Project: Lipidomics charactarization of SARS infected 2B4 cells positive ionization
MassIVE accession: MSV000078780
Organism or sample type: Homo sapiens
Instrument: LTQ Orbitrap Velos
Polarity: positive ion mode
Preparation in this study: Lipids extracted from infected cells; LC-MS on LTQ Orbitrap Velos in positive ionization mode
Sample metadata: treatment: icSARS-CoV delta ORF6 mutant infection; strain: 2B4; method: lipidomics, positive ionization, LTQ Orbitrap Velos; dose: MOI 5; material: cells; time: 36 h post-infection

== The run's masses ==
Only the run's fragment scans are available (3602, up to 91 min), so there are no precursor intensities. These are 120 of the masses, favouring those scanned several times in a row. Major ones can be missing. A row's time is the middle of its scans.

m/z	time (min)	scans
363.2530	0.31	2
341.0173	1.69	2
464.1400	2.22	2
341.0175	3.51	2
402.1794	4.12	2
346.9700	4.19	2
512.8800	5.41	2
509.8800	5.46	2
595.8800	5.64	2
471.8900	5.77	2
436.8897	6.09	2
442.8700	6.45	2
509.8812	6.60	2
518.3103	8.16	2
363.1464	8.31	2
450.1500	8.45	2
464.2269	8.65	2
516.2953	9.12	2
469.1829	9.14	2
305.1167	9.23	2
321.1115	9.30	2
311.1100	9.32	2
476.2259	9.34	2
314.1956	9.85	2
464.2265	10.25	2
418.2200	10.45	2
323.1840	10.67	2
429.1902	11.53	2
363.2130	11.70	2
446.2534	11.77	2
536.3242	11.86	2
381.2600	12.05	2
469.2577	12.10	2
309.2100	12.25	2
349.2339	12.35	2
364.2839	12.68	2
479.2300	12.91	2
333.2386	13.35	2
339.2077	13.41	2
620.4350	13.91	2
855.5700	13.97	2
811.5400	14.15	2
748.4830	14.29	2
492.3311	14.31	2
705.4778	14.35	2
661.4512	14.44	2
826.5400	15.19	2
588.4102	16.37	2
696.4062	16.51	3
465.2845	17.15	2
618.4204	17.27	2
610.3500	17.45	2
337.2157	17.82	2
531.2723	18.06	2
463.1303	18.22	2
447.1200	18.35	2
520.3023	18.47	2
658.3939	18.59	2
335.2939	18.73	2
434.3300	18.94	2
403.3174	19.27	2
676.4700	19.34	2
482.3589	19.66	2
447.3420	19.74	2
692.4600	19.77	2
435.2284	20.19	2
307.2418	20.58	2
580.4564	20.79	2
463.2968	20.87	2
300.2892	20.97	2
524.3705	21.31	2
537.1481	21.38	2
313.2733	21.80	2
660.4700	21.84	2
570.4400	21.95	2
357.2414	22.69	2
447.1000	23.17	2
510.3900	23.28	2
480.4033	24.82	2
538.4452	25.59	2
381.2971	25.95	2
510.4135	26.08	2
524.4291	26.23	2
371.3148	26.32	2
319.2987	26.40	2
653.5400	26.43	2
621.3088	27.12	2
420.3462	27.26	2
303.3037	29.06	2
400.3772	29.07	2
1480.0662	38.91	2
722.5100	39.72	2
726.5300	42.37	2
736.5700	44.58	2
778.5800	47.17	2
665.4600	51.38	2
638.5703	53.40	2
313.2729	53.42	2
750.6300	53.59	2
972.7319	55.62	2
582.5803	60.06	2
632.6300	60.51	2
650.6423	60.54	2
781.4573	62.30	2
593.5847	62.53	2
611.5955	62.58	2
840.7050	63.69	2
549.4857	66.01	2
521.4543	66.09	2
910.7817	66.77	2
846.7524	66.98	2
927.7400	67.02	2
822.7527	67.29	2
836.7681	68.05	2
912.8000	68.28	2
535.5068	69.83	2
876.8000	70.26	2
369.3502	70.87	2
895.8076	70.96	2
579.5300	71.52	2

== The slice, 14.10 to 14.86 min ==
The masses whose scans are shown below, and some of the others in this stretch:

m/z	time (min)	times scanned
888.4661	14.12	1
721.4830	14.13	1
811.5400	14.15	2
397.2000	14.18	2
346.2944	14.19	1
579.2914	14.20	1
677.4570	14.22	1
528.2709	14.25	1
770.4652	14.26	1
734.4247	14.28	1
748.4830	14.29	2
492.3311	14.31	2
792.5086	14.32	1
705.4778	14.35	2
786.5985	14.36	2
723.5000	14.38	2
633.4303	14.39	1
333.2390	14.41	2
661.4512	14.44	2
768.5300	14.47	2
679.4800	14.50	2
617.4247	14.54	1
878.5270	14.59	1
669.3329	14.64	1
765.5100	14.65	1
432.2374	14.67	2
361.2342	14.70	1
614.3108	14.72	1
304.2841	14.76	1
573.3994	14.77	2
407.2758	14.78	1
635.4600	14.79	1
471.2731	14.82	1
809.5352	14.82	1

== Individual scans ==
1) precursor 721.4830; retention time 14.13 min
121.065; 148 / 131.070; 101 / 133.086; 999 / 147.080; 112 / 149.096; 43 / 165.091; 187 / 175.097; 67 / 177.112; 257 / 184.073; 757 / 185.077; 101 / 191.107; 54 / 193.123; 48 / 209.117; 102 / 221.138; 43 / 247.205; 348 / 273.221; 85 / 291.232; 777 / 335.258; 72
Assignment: Low-mass fragments fit 133.086 C6H13O3+, 131.070 C6H11O3+, 121.065 C8H9O+. Often a marker: 133.086 (polyethylene glycol unit); isomers are possible. No formula scored well. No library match.

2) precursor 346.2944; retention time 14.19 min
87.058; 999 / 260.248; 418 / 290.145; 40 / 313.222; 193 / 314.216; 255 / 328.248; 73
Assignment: Ion formula probably C19H40NO4+. A better scan would help confirm this. Much of the strong signal is not assigned to this ion.

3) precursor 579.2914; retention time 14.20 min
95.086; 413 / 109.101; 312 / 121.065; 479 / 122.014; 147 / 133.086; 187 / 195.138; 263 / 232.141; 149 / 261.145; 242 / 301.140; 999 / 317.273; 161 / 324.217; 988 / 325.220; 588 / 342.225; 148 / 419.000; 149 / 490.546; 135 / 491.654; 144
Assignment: Ion formula probably C32H44NaO8+.
Peak formulas, by exact mass: 325.220 C15H33O7+ | 301.140 C16H22NaO4+ | 261.145 C14H22NaO3+ | 195.138 C12H19O2+ | 121.065 C8H9O+ | 109.101 C8H13+ | 95.086 C7H11+

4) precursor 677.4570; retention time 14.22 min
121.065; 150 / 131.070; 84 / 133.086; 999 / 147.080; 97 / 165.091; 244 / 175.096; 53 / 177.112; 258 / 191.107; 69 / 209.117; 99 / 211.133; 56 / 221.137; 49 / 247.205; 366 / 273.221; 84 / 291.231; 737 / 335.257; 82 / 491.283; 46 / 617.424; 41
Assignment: Low-mass fragments fit 121.065 C8H9O+. Tentative formulas, best first: C34H65N2O11+ 0.18. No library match.

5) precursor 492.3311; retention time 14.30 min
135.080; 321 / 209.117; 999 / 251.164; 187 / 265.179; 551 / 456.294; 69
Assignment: Ion C28H46NO6+, likely [M+NH4]+ of C28H42O6; structure open. Class: Benzene and substituted derivatives.
Structure candidates for C28H42O6 [M+NH4]+, most likely first: CC(C)OCC(O)COc1ccc(C(C)(C)c2ccc(OCC(O)COC(C)(C)C)cc2)cc1, p=20% | CCC(C)OCC(O)COc1ccc(C(C)(C)c2ccc(OCC(O)COC(C)C)cc2)cc1, p=14% | none of these, p=66%
Peak formulas, by exact mass: 265.179 C16H25O3+ | 251.164 C15H23O3+ | 209.117 C12H17O3+ | 135.080 C9H11O+

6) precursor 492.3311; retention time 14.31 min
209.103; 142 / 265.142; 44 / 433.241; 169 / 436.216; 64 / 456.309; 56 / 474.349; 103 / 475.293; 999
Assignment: Ion formula C28H46NO6+; adduct and structure open. A better scan would help confirm this.

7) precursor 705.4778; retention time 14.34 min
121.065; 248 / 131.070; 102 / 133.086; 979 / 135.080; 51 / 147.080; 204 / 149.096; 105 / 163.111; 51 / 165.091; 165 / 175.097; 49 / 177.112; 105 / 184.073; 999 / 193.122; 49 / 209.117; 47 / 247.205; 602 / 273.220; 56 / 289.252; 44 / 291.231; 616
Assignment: Low-mass fragments fit 133.086 C6H13O3+, 131.070 C6H11O3+, 121.065 C8H9O+. Often a marker: 133.086 (polyethylene glycol unit); isomers are possible. No formula scored well. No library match.

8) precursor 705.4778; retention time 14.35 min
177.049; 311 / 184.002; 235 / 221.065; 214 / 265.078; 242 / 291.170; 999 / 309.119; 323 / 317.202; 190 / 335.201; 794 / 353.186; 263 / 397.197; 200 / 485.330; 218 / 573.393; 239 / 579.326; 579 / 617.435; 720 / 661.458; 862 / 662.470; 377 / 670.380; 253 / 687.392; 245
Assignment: Ion formula probably C37H69O12+. A better scan would help confirm this. Much of the strong signal is not assigned to this ion.

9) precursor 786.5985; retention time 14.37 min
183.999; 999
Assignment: Ion formula probably C44H85NO8P+.

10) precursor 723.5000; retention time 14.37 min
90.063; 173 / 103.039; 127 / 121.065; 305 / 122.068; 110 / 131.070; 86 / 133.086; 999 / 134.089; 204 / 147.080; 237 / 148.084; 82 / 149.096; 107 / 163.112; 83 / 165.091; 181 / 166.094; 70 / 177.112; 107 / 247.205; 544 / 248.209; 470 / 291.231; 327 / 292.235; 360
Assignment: Low-mass fragments fit 163.112 C11H15O+, 133.086 C6H13O3+, 121.065 C8H9O+, 103.039 C4H7O3+. Often a marker: 133.086 (polyethylene glycol unit); isomers are possible. No formula scored well. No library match.

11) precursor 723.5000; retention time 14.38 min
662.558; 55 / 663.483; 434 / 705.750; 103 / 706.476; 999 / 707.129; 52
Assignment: Precursor loses NH3 to 706.476. No formula scored well. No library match.

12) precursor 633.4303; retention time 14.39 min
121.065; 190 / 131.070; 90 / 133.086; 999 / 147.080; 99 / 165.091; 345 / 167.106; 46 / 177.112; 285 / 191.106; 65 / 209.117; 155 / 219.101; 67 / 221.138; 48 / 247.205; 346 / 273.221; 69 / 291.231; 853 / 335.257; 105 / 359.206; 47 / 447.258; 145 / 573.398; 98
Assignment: Ion formula probably C32H61N2O10+.
Structure candidates for C32H57NO10 [M+NH4]+, most likely first: CCCCCCCCCc1ccc(OCCOCCOCCOCCOCCOCCOCCOCCOC(N)=O)cc1 (in silico), p=18% | none of these, p=82%
Peak formulas, by exact mass: 573.398 C31H57O9+ | 447.258 C22H39O9+ | 359.206 C18H31O7+ | 335.257 C21H35O3+ | 291.231 C19H31O2+ | 273.221 C19H29O+ | 247.205 C17H27O+ | 221.138 C10H21O5+ | 219.101 C13H15O3+ | 209.117 C12H17O3+ | 191.106 C12H15O2+ | 177.112 C8H17O4+ | 167.106 C10H15O2+ | 165.091 C10H13O2+ | 147.080 C10H11O+ | 133.086 C6H13O3+ | 131.070 C6H11O3+ | 121.065 C8H9O+

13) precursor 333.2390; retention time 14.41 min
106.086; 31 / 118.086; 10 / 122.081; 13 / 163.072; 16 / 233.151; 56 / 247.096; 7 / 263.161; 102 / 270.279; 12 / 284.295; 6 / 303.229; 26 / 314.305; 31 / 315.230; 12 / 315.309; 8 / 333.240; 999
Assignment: Precursor loses H2O to 315.230, CH2O to 303.229. Low-mass fragments fit 122.081 C4H12NO3+, 118.086 C5H12NO2+, 106.086 C4H12NO2+. No formula scored well. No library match.

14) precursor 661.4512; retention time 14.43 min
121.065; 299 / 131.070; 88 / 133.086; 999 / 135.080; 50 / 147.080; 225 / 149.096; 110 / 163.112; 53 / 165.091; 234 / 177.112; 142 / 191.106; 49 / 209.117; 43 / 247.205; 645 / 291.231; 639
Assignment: [M+H]+ of C35H64O11; a weak lead is CCCCCCCCCc1ccc(OCCOCCOCCOCCOCCOCCOCCOCCOCCOCCO)cc1 or something close to it.
Structure candidates for C35H64O11 [M+H]+, most likely first: CCCCCCCCCc1ccc(OCCOCCOCCOCCOCCOCCOCCOCCOCCOCCO)cc1, p=41% | CCCCCCCCCc1ccccc1OCCOCCOCCOCCOCCOCCOCCOCCOCCOCCO, p=4% | none of these, p=55%
Peak formulas, by exact mass: 291.231 C19H31O2+ | 247.205 C17H27O+ | 209.117 C12H17O3+ | 191.106 C12H15O2+ | 177.112 C8H17O4+ | 165.091 C10H13O2+ | 163.112 C11H15O+ | 149.096 C10H13O+ | 147.080 C10H11O+ | 135.080 C9H11O+ | 133.086 C6H13O3+ | 131.070 C6H11O3+ | 121.065 C8H9O+

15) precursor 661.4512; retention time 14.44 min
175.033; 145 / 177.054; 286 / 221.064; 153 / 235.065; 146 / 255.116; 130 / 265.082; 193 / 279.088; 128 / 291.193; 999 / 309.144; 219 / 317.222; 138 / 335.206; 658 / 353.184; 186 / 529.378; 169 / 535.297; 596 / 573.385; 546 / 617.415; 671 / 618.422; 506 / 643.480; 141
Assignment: Ion formula probably C35H65O11+. A better scan would help confirm this.

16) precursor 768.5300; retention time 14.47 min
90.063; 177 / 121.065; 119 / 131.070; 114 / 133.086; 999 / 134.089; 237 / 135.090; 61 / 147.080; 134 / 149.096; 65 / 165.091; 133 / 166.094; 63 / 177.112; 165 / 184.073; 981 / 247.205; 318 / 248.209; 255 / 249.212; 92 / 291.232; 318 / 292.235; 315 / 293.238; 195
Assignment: Low-mass fragments fit 149.096 C10H13O+, 133.086 C6H13O3+, 131.070 C6H11O3+, 121.065 C8H9O+. Often a marker: 133.086 (polyethylene glycol unit); isomers are possible. No formula scored well. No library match.

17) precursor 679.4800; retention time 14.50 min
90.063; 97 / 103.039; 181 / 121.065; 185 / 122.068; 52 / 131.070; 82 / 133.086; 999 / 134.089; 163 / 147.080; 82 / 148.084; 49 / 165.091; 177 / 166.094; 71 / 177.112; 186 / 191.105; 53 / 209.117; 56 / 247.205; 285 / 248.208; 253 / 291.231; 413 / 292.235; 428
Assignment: Low-mass fragments fit 133.086 C6H13O3+, 131.070 C6H11O3+, 121.065 C8H9O+, 103.039 C4H7O3+. Often a marker: 133.086 (polyethylene glycol unit); isomers are possible. No formula scored well. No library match.

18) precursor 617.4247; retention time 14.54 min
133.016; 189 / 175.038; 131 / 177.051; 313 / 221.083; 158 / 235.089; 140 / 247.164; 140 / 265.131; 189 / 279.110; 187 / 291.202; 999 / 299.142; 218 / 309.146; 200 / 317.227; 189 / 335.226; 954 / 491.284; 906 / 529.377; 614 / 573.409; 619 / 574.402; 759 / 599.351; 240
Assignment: Ion formula C33H61O10+; adduct and structure open. A better scan would help confirm this. Much of the strong signal is not assigned to this ion.

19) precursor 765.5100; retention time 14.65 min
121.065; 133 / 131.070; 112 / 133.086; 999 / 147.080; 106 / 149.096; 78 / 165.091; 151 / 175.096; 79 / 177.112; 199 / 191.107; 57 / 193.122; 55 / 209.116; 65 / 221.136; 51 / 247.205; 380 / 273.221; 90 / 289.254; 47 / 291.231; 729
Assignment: Ion formula probably C38H73N2O13+.
Peak formulas, by exact mass: 291.231 C19H31O2+ | 273.221 C19H29O+ | 247.205 C17H27O+ | 209.116 C12H17O3+ | 193.122 C12H17O2+ | 191.107 C12H15O2+ | 177.112 C8H17O4+ | 175.096 C8H15O4+ | 165.091 C10H13O2+ | 149.096 C10H13O+ | 147.080 C10H11O+ | 133.086 C6H13O3+ | 131.070 C6H11O3+ | 121.065 C8H9O+

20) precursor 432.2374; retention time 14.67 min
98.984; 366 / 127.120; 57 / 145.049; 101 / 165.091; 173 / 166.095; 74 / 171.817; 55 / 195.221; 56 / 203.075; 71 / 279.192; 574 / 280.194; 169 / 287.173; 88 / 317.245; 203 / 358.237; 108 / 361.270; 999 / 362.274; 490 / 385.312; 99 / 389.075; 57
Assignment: Ion formula probably C24H34NO6+. A better scan would help confirm this. Much of the strong signal is not assigned to this ion.

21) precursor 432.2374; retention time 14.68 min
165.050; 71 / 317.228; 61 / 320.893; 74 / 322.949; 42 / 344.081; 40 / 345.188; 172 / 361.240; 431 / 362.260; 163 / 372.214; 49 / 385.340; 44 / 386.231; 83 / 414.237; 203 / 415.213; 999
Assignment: Ion formula probably C24H34NO6+. A better scan would help confirm this.

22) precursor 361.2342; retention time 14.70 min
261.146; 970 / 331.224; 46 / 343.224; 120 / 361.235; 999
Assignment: Ion formula probably C20H34NaO4+. This ion alone may not settle the call.
Peak formulas, by exact mass: 361.235 C20H34NaO4+ (precursor) | 343.224 C20H32NaO3+ | 331.224 C19H32NaO3+ | 261.146 C14H22NaO3+

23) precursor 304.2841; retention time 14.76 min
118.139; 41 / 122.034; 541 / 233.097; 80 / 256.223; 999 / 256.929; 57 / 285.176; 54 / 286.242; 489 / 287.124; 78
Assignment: Ion formula probably C17H38NO3+. A better scan would help confirm this. Much of the strong signal is not assigned to this ion.

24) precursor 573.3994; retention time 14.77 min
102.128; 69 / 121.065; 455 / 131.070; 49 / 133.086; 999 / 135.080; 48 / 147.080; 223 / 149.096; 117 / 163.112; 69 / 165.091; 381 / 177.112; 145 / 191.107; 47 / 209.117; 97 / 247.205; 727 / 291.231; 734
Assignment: Tentatively CCCCCCCCCc1ccc(OCCOCCOCCOCCOCCOCCOCCOCCO)cc1 (C31H56O9, [M+H]+). Class: Phenol ethers.
Structure candidates for C31H56O9 [M+H]+, most likely first: CCCCCCCCCc1ccc(OCCOCCOCCOCCOCCOCCOCCOCCO)cc1, p=54% | CCCCCCC(C)(C)c1ccc(OCCOCCOCCOCCOCCOCCOCCOCCO)cc1, p=3% | CCC(C)CCC(CC)c1ccc(OCCOCCOCCOCCOCCOCCOCCOCCO)cc1, p=3% | none of these, p=40%
Peak formulas, by exact mass: 291.231 C19H31O2+ | 247.205 C17H27O+ | 209.117 C12H17O3+ | 191.107 C12H15O2+ | 165.091 C10H13O2+ | 163.112 C11H15O+ | 149.096 C10H13O+ | 147.080 C10H11O+ | 135.080 C9H11O+ | 131.070 C6H11O3+ | 121.065 C8H9O+

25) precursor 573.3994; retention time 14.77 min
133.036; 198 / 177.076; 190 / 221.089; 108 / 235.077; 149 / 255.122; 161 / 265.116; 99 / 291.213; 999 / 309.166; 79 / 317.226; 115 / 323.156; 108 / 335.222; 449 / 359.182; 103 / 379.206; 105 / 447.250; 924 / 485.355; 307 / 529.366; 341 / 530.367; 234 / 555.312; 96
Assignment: Ion formula probably C31H57O9+. A better scan would help confirm this. Much of the strong signal is not assigned to this ion.

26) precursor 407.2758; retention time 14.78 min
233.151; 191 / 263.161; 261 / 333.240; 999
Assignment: Tentative formulas, best first: C22H40NaO5+ 0.20. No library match.

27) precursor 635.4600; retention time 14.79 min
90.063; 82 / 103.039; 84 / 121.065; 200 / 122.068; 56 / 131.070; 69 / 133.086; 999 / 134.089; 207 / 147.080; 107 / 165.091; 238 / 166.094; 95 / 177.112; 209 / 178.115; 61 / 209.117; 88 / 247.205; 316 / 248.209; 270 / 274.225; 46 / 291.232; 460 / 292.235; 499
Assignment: Low-mass fragments fit 133.086 C6H13O3+, 131.070 C6H11O3+, 121.065 C8H9O+, 103.039 C4H7O3+. Often a marker: 133.086 (polyethylene glycol unit); isomers are possible. Tentative formulas, best first: C36H63N2O7+ 0.14. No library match.

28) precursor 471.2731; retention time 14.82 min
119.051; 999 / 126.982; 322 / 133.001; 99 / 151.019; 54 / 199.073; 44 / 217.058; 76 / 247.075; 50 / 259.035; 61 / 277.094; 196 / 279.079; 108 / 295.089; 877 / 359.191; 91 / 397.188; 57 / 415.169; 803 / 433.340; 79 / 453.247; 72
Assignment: Ion formula probably C28H39O6+. A better scan would help confirm this. Much of the strong signal is not assigned to this ion.

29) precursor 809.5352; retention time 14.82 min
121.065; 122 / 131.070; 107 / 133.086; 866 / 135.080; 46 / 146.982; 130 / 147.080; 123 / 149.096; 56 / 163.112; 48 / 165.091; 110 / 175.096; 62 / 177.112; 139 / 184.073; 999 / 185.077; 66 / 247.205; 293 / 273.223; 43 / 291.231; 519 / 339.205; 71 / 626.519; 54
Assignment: Low-mass fragments fit 133.086 C6H13O3+, 121.065 C8H9O+. Often a marker: 133.086 (polyethylene glycol unit); isomers are possible. No formula scored well. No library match.

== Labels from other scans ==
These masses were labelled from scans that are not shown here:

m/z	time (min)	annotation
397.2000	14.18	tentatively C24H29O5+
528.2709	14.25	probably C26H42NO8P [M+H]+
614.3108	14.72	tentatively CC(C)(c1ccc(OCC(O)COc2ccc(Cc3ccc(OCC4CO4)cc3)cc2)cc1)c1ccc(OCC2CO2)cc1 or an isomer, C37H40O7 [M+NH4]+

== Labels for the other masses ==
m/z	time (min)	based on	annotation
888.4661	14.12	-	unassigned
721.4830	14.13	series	likely an ethoxylated polymer, one of a series with steps of C2H4O
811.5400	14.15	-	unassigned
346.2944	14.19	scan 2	tentatively C19H40NO4+ (the spectrum may be mixed)
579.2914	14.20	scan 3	tentatively C32H44NaO8+
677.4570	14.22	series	likely an ethoxylated polymer, one of a series with steps of C2H4O
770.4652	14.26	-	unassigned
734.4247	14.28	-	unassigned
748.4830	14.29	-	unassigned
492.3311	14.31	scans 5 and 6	probably C28H42O6 [M+NH4]+
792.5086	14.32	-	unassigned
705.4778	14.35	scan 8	tentatively C37H69O12+ (the spectrum may be mixed)
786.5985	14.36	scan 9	tentatively C44H85NO8P+
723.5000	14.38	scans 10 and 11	unassigned
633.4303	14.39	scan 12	tentatively C32H61N2O10+
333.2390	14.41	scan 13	unassigned
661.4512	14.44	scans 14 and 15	tentatively CCCCCCCCCc1ccc(OCCOCCOCCOCCOCCOCCOCCOCCOCCOCCO)cc1 or an isomer, C35H64O11 [M+H]+, usually a lab contaminant
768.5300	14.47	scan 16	unassigned
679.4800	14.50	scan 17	unassigned
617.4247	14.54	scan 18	probably C33H61O10+ (the spectrum may be mixed)
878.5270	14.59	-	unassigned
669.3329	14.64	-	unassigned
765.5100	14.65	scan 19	tentatively C38H73N2O13+
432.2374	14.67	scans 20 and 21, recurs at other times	tentatively C24H34NO6+ (the spectrum may be mixed) (perhaps background, or a peak's tail)
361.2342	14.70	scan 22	tentatively C20H34NaO4+
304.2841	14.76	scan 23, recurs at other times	tentatively C17H38NO3+ (the spectrum may be mixed) (perhaps background, or a peak's tail)
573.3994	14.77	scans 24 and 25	tentatively CCCCCCCCCc1ccc(OCCOCCOCCOCCOCCOCCOCCOCCO)cc1, C31H56O9 [M+H]+, usually a lab contaminant
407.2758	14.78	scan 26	unassigned
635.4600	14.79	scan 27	unassigned
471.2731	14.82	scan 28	tentatively C28H39O6+ (the spectrum may be mixed)
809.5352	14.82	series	likely an ethoxylated polymer, one of a series with steps of C2H4O